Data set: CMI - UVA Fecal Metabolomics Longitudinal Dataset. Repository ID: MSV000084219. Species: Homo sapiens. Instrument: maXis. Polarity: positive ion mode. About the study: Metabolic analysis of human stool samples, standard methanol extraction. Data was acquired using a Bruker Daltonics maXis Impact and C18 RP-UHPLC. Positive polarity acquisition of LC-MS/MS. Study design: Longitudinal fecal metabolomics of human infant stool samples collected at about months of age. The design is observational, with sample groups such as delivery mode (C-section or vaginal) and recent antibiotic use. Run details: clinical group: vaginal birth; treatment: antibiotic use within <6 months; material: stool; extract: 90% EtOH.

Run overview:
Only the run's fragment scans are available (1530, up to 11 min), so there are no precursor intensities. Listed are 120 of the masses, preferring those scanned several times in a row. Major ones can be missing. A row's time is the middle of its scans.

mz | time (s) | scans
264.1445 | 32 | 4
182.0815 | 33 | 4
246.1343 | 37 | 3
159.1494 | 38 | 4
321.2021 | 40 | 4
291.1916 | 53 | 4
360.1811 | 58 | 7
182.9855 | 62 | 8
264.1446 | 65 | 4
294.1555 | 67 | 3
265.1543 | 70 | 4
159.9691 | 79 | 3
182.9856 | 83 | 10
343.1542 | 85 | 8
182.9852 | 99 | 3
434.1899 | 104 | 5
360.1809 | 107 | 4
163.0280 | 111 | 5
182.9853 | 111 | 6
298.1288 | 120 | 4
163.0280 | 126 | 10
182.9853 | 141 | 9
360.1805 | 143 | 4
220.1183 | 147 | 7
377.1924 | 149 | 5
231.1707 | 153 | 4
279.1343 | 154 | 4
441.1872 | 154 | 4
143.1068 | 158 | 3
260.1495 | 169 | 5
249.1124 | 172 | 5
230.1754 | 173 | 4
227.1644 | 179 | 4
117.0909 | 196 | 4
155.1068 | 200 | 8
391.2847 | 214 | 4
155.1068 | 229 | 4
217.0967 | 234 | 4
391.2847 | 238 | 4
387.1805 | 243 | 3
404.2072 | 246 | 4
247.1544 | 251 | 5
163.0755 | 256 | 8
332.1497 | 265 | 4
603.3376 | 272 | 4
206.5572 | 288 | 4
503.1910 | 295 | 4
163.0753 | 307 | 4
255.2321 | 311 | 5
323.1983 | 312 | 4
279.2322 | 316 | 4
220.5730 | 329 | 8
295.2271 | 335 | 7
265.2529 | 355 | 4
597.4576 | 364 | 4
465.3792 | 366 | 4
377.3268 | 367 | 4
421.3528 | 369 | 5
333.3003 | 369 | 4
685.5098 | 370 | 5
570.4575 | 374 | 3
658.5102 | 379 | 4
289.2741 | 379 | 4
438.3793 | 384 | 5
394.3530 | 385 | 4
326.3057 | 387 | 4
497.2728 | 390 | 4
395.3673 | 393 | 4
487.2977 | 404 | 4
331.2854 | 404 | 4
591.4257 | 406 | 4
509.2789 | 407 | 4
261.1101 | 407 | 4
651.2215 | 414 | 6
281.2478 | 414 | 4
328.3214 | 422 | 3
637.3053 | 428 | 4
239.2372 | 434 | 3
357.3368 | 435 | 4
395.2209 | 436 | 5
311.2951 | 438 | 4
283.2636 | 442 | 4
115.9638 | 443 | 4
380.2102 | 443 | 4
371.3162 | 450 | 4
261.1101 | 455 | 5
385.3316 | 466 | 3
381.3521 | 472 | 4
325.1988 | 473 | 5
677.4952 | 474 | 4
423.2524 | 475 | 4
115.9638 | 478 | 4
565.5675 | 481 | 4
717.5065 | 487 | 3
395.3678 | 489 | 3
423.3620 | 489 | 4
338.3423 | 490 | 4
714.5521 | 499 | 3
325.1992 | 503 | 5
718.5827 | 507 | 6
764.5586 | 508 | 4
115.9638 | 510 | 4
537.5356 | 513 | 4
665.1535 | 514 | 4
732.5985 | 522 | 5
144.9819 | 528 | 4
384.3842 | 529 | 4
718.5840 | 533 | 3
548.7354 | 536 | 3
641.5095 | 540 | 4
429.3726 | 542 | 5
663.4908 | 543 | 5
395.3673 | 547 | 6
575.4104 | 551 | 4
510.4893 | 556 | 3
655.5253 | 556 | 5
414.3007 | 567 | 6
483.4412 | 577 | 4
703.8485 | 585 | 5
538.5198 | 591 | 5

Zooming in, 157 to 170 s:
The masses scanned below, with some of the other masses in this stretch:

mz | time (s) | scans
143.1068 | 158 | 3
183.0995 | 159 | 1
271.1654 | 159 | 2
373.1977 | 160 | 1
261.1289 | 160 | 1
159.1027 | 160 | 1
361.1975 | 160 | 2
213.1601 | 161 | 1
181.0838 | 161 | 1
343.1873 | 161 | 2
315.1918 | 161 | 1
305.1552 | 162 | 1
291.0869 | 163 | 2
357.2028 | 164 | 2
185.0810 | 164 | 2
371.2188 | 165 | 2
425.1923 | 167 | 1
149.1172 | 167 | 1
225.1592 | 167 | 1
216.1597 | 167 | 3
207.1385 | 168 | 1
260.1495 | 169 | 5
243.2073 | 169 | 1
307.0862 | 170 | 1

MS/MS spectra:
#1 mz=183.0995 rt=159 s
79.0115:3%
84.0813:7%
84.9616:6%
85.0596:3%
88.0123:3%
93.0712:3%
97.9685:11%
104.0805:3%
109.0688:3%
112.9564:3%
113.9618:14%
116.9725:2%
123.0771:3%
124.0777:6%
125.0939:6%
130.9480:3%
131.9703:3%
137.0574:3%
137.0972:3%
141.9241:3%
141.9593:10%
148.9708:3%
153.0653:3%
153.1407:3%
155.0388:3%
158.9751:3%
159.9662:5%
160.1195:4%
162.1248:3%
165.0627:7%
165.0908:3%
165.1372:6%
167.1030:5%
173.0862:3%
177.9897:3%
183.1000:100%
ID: Precursor loses C2H6O to 137.0574, C2H4O2 to 123.0771.

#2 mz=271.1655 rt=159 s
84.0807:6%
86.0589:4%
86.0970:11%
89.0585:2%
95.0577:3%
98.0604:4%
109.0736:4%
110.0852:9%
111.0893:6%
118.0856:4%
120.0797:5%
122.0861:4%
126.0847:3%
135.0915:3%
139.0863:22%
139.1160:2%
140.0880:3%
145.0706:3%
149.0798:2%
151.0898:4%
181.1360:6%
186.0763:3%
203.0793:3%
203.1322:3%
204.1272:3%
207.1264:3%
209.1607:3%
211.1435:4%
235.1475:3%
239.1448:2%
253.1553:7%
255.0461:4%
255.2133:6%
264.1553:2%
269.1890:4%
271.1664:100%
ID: Precursor loses H2O to 253.1553, C2H4O2 to 211.1435. Small ions: 139.0863 C7H11N2O+, 135.0915 C8H11N2+, 98.0604 C5H8NO+, 84.0807 C5H10N+.

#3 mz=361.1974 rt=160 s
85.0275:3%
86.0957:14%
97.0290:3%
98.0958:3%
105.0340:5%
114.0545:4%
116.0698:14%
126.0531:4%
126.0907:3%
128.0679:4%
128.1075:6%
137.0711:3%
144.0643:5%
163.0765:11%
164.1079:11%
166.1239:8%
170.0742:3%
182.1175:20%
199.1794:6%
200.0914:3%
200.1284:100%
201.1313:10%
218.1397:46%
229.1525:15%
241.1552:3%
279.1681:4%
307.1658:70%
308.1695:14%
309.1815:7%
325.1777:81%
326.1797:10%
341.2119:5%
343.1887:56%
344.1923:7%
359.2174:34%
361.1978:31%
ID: Composition C16H29N2O7+; not identified further. This scan alone may not settle the call.

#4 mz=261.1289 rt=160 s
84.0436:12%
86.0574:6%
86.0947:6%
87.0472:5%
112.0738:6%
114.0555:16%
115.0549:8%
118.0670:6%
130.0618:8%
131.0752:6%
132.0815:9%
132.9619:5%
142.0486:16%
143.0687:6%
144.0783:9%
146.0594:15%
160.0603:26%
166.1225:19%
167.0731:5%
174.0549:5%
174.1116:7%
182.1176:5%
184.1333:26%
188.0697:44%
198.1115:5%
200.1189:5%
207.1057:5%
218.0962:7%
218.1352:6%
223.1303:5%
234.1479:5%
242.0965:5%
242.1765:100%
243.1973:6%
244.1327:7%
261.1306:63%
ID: Unknown.

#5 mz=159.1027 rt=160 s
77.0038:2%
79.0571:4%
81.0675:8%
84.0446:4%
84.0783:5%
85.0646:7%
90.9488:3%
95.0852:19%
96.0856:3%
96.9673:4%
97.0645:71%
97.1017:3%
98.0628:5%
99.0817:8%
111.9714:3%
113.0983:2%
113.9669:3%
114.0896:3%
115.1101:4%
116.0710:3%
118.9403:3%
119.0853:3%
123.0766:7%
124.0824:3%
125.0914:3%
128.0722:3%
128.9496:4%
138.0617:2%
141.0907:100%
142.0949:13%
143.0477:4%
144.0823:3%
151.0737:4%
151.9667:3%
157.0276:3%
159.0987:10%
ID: Small ions: 141.0907 C8H13O2+, 97.0645 C6H9O+, 95.0852 C7H11+, 85.0646 C5H9O+.

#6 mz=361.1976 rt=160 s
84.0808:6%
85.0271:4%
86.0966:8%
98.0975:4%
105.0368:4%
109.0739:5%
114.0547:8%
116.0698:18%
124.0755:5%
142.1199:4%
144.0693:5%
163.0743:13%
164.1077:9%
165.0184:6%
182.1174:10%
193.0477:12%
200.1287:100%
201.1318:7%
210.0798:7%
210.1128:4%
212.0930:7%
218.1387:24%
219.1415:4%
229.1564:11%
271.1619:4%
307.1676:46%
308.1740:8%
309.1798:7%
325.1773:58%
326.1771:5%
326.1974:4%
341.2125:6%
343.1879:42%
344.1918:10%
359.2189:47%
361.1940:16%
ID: C16H29N2O7+; most likely C16H28N2O7 as [M+H]+. No structure assigned.

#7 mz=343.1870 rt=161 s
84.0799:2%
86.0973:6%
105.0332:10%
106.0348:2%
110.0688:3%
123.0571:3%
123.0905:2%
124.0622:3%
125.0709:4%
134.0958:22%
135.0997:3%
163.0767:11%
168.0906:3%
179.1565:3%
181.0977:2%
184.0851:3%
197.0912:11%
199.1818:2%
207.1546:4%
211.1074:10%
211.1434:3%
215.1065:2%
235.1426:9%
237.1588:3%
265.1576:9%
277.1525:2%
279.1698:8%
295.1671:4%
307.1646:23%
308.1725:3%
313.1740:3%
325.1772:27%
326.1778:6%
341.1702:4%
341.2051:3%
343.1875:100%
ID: Comes out with scan 6, and the two masses fit one molecule, C16H28N2O7, as [M+H]+ there and [M+H-H2O]+ here. That would make the ion C16H27N2O6+.
Peaks: m/z 84.0799 C5H10N+ | m/z 86.0973 C5H12N+ | m/z 105.0332 C7H5O+ | m/z 124.0622 C6H8N2O+• | m/z 125.0709 C6H9N2O+ | m/z 134.0958 C9H12N+ | m/z 181.0977 C9H13N2O2+ | m/z 184.0851 C8H12N2O3+• | m/z 197.0912 C9H13N2O3+ | m/z 211.1074 C10H15N2O3+ | m/z 211.1434 C11H19N2O2+ | m/z 215.1065 C14H15O2+ | m/z 237.1588 C13H21N2O2+ | m/z 279.1698 C15H23N2O3+ loss of CH2O2 + H2O | m/z 307.1646 C16H23N2O4+ loss of 2 H2O | m/z 308.1725 C16H24N2O4+• | m/z 343.1875 C16H27N2O6+ (precursor)

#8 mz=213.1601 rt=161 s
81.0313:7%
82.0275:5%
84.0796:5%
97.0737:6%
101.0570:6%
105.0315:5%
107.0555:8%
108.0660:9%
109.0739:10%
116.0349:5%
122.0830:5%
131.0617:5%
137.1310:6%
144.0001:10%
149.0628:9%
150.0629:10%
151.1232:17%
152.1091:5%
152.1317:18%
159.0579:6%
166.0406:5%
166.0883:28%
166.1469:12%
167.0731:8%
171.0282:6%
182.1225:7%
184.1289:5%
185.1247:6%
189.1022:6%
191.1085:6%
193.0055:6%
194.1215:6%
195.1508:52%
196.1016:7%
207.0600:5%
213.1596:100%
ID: Tentative composition C11H21N2O2+.

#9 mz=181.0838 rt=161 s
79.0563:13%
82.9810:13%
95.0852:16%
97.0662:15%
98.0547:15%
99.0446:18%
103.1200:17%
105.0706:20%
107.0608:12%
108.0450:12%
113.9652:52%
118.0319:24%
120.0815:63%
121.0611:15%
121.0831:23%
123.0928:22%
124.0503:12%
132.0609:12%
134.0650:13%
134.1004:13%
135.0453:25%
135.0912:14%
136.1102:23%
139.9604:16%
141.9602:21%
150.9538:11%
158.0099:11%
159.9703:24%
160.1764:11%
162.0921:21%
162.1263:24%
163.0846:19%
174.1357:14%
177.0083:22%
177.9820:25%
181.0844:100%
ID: Small ions: 135.0912 C8H11N2+, 124.0503 C5H6N3O+, 107.0608 C6H7N2+, 99.0446 C5H7O2+, 95.0852 C7H11+.

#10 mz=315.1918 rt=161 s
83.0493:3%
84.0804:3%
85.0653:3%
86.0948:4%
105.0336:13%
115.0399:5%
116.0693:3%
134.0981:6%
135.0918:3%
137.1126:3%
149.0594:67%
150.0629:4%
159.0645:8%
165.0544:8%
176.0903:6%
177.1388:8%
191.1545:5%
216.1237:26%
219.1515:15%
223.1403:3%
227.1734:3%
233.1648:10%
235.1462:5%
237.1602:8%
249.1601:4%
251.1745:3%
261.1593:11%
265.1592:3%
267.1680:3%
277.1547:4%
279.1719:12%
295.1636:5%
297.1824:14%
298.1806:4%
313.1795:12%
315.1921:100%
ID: C15H27N2O5+; most likely C15H26N2O5 as [M+H]+. No structure assigned. This scan alone may not settle the call. (p = 0.75).
Peaks: m/z 83.0493 C5H7O+ | m/z 105.0336 C7H5O+ | m/z 135.0918 C8H11N2+ | m/z 149.0594 C9H9O2+ | m/z 159.0645 C7H11O4+ | m/z 165.0544 C9H9O3+ | m/z 177.1388 C11H17N2+ | m/z 191.1545 C12H19N2+ | m/z 216.1237 C10H18NO4+ loss of C5H9NO | m/z 233.1648 C14H21N2O+ | m/z 237.1602 C13H21N2O2+ loss of C2H6O3 | m/z 249.1601 C14H21N2O2+ | m/z 261.1593 C15H21N2O2+ loss of 3 H2O | m/z 315.1921 C15H27N2O5+ (precursor)

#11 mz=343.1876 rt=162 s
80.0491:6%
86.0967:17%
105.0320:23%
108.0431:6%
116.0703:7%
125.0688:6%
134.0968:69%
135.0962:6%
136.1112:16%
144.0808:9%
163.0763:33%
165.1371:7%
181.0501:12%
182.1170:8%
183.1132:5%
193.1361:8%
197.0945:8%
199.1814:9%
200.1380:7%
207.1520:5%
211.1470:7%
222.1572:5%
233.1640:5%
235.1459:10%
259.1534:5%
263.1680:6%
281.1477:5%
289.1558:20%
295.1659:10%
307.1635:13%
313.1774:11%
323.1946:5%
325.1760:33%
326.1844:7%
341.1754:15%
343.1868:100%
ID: Comes out with scan 6, and together they fit one molecule, C16H28N2O7, as [M+H]+ there and [M+H-H2O]+ here. So this ion is probably C16H27N2O6+.
Peaks: m/z 80.0491 C5H6N+ | m/z 86.0967 C5H12N+ | m/z 116.0703 C5H10NO2+ | m/z 134.0968 C9H12N+ | m/z 136.1112 C9H14N+ | m/z 144.0808 C10H10N+ | m/z 163.0763 C10H11O2+ | m/z 181.0501 C9H9O4+ | m/z 182.1170 C10H16NO2+ | m/z 183.1132 C9H15N2O2+ | m/z 199.1814 C11H23N2O+ | m/z 233.1640 C14H21N2O+ | m/z 259.1534 C13H23O5+ loss of C3H4N2O | m/z 295.1659 C15H23N2O4+ loss of CH4O2 | m/z 325.1760 C16H25N2O5+ loss of H2O | m/z 326.1844 C16H26N2O5+• | m/z 343.1868 C16H27N2O6+ (precursor)

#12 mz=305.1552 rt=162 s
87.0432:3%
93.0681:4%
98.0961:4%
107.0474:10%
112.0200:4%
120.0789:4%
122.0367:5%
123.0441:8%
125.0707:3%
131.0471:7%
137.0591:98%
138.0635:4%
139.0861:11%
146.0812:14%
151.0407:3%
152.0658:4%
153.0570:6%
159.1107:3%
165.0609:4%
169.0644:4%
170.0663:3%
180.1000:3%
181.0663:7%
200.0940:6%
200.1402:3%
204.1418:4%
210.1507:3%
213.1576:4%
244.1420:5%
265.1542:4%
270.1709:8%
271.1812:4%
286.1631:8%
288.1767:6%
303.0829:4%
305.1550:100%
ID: Small ions: 123.0441 C7H7O2+.

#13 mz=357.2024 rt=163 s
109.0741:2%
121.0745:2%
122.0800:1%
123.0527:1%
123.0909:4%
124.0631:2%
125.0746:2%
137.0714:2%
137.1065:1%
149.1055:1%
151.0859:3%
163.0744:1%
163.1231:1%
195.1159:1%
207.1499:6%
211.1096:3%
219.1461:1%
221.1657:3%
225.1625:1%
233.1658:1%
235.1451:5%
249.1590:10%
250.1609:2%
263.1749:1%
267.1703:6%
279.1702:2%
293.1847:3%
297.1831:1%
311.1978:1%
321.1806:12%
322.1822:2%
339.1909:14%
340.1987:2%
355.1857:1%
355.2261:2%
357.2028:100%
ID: Tentative composition C17H29N2O6+. This scan alone may not settle the call. (p = 0.85).
Peaks: m/z 123.0909 C7H11N2+ | m/z 124.0631 C6H8N2O+• | m/z 137.0714 C7H9N2O+ | m/z 137.1065 C8H13N2+ | m/z 151.0859 C8H11N2O+ | m/z 163.0744 C10H11O2+ | m/z 163.1231 C10H15N2+ | m/z 195.1159 C15H15+ | m/z 207.1499 C12H19N2O+ | m/z 221.1657 C13H21N2O+ | m/z 249.1590 C14H21N2O2+ | m/z 263.1749 C15H23N2O2+ loss of C2H6O4 | m/z 267.1703 C14H23N2O3+ loss of C3H6O3 | m/z 279.1702 C15H23N2O3+ loss of C2H6O3 | m/z 321.1806 C17H25N2O4+ loss of 2 H2O | m/z 339.1909 C17H27N2O5+ loss of H2O | m/z 340.1987 C17H28N2O5+• | m/z 357.2028 C17H29N2O6+ (precursor)

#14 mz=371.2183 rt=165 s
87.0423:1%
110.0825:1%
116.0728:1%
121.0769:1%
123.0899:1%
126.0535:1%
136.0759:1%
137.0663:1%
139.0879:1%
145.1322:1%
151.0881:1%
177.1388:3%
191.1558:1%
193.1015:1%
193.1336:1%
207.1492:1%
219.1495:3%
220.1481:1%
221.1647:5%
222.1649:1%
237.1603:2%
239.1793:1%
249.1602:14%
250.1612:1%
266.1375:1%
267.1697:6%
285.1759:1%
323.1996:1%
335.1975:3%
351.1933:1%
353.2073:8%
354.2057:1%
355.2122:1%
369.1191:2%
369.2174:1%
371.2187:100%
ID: C18H31N2O6+; most likely C18H30N2O6 as [M+H]+. No structure assigned. (p = 0.77).
Peaks: m/z 121.0769 C7H9N2+ | m/z 136.0759 C8H10NO+ | m/z 177.1388 C11H17N2+ | m/z 193.1015 C15H13+ | m/z 193.1336 C11H17N2O+ | m/z 207.1492 C12H19N2O+ | m/z 219.1495 C13H19N2O+ | m/z 221.1647 C13H21N2O+ | m/z 237.1603 C13H21N2O2+ | m/z 249.1602 C14H21N2O2+ | m/z 267.1697 C14H23N2O3+ | m/z 335.1975 C18H27N2O4+ loss of 2 H2O | m/z 353.2073 C18H29N2O5+ loss of H2O | m/z 371.2187 C18H31N2O6+ (precursor)

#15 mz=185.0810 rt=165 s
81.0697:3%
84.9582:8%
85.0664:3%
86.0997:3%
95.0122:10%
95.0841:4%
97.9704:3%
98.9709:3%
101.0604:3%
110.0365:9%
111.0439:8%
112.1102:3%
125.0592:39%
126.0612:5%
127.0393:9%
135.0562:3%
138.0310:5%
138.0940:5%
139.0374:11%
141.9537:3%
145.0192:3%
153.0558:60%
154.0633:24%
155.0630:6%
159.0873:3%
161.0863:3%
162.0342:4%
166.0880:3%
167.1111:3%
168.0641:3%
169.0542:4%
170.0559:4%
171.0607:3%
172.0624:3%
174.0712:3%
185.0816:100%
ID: C9H13O4+; most likely C9H12O4 as [M+H]+. No structure assigned. This scan alone may not settle the call. (p = 0.84).
Peaks: m/z 81.0697 C6H9+ | m/z 95.0122 C5H3O2+ loss of C4H10O2 | m/z 101.0604 C5H9O2+ loss of C4H4O2 | m/z 110.0365 C6H6O2+• | m/z 111.0439 C6H7O2+ loss of C3H6O2 | m/z 125.0592 C7H9O2+ loss of C2H4O2 | m/z 127.0393 C6H7O3+ loss of C3H6O | m/z 154.0633 C8H10O3+•
Possible structures for C9H12O4 [M+H]+ (probability): 0.32 3,4,5-Trimethoxyphenol, COc1cc(O)cc(OC)c1OC | 0.07 2,4,5-trimethoxyphenol, COc1cc(OC)c(OC)cc1O | 0.06 2,3,5-trimethoxyphenol, COc1cc(O)c(OC)c(OC)c1 | 0.55 none of these

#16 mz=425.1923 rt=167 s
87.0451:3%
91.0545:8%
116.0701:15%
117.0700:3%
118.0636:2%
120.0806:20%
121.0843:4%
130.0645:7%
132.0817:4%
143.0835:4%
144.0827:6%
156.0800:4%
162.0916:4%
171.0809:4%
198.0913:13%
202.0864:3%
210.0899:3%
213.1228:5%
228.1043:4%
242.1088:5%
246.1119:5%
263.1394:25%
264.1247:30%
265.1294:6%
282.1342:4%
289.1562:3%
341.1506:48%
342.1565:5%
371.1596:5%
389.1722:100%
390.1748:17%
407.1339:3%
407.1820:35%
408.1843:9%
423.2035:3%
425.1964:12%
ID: C20H29N2O8+; most likely C20H28N2O8 as [M+H]+. No structure assigned. (p = 0.96). Likely class: Carboxylic acids and derivatives.
Peaks: m/z 91.0545 C7H7+ | m/z 116.0701 C5H10NO2+ | m/z 120.0806 C8H10N+ | m/z 130.0645 C9H8N+ | m/z 156.0800 C11H10N+ | m/z 171.0809 C12H11O+ | m/z 198.0913 C13H12NO+ | m/z 213.1228 C10H17N2O3+ | m/z 246.1119 C14H16NO3+ | m/z 263.1394 C14H19N2O3+ | m/z 264.1247 C17H16N2O+• | m/z 341.1506 C19H21N2O4+ | m/z 371.1596 C20H23N2O5+ loss of 3 H2O | m/z 407.1820 C20H27N2O7+ loss of H2O | m/z 425.1964 C20H29N2O8+ (precursor)
Possible structures for C20H28N2O8 [M+H]+ (probability): 0.19 O=C(CNC(Cc1ccccc1)C(=O)N1CCCC1C(=O)O)C(O)C(O)C(O)CO (in silico) | 0.04 O=C(O)C1CCCN1C(=O)C(Cc1ccccc1)NCC1(O)OC(CO)C(O)C1O (in silico) | 0.77 none of these

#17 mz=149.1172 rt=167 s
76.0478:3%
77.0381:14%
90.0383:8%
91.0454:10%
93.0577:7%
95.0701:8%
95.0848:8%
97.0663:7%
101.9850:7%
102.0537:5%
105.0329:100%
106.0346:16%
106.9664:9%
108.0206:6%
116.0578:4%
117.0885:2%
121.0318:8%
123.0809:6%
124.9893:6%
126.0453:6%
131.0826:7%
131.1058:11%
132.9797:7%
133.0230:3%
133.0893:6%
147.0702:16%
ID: Tentative composition C7H17O3+.

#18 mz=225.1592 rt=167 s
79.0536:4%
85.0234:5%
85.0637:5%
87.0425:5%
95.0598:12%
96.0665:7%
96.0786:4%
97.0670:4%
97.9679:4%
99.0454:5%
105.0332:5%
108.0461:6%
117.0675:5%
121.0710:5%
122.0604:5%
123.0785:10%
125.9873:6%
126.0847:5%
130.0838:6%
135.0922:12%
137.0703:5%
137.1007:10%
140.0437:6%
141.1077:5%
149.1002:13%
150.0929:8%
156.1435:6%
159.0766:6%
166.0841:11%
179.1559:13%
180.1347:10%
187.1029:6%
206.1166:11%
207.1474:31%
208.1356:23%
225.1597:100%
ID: Precursor loses H2O to 207.1474. Small ions: 122.0604 C7H8NO+, 95.0598 C5H7N2+.

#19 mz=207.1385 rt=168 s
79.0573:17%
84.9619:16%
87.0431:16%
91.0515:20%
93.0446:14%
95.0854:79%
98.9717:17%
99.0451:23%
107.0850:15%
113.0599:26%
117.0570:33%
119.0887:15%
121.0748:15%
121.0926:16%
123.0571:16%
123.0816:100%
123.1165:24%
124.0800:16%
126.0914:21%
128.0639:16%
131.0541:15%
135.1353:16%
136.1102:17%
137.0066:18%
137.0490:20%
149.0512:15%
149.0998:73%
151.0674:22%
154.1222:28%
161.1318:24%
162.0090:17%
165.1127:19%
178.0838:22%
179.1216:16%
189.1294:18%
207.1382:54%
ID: Tentative composition C13H19O2+. Much of the strong signal is not assigned to this ion.

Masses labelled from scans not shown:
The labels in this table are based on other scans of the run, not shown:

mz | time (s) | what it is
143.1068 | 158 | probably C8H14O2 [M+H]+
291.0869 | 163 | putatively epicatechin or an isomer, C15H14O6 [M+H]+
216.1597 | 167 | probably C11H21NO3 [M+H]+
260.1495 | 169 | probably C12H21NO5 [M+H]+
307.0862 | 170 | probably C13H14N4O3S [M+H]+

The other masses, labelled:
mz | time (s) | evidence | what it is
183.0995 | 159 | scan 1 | unassigned
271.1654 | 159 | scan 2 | unassigned
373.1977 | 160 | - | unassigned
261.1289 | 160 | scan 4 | unassigned
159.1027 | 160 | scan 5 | unassigned
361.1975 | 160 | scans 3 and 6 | probably C16H28N2O7 [M+H]+
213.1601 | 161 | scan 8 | tentatively C11H21N2O2+
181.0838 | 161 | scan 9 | unassigned
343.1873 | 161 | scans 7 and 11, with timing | probably [M+H-H2O]+ of the molecule that gives 361.1975 (C16H28N2O7)
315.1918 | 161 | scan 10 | probably C15H26N2O5 [M+H]+
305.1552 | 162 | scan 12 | unassigned
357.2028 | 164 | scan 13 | tentatively C17H29N2O6+
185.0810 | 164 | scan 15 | probably C9H12O4 [M+H]+
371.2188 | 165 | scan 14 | probably C18H30N2O6 [M+H]+
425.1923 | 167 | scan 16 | probably C20H28N2O8 [M+H]+
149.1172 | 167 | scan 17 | tentatively C7H17O3+
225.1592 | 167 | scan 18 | unassigned
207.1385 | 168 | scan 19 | tentatively C13H19O2+ (the spectrum may be mixed)
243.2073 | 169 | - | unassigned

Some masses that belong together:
- At 160 s, 2 masses probably come from one molecule, C16H28N2O7: 361.1975 [M+H]+ and 343.1873 [M+H-H2O]+.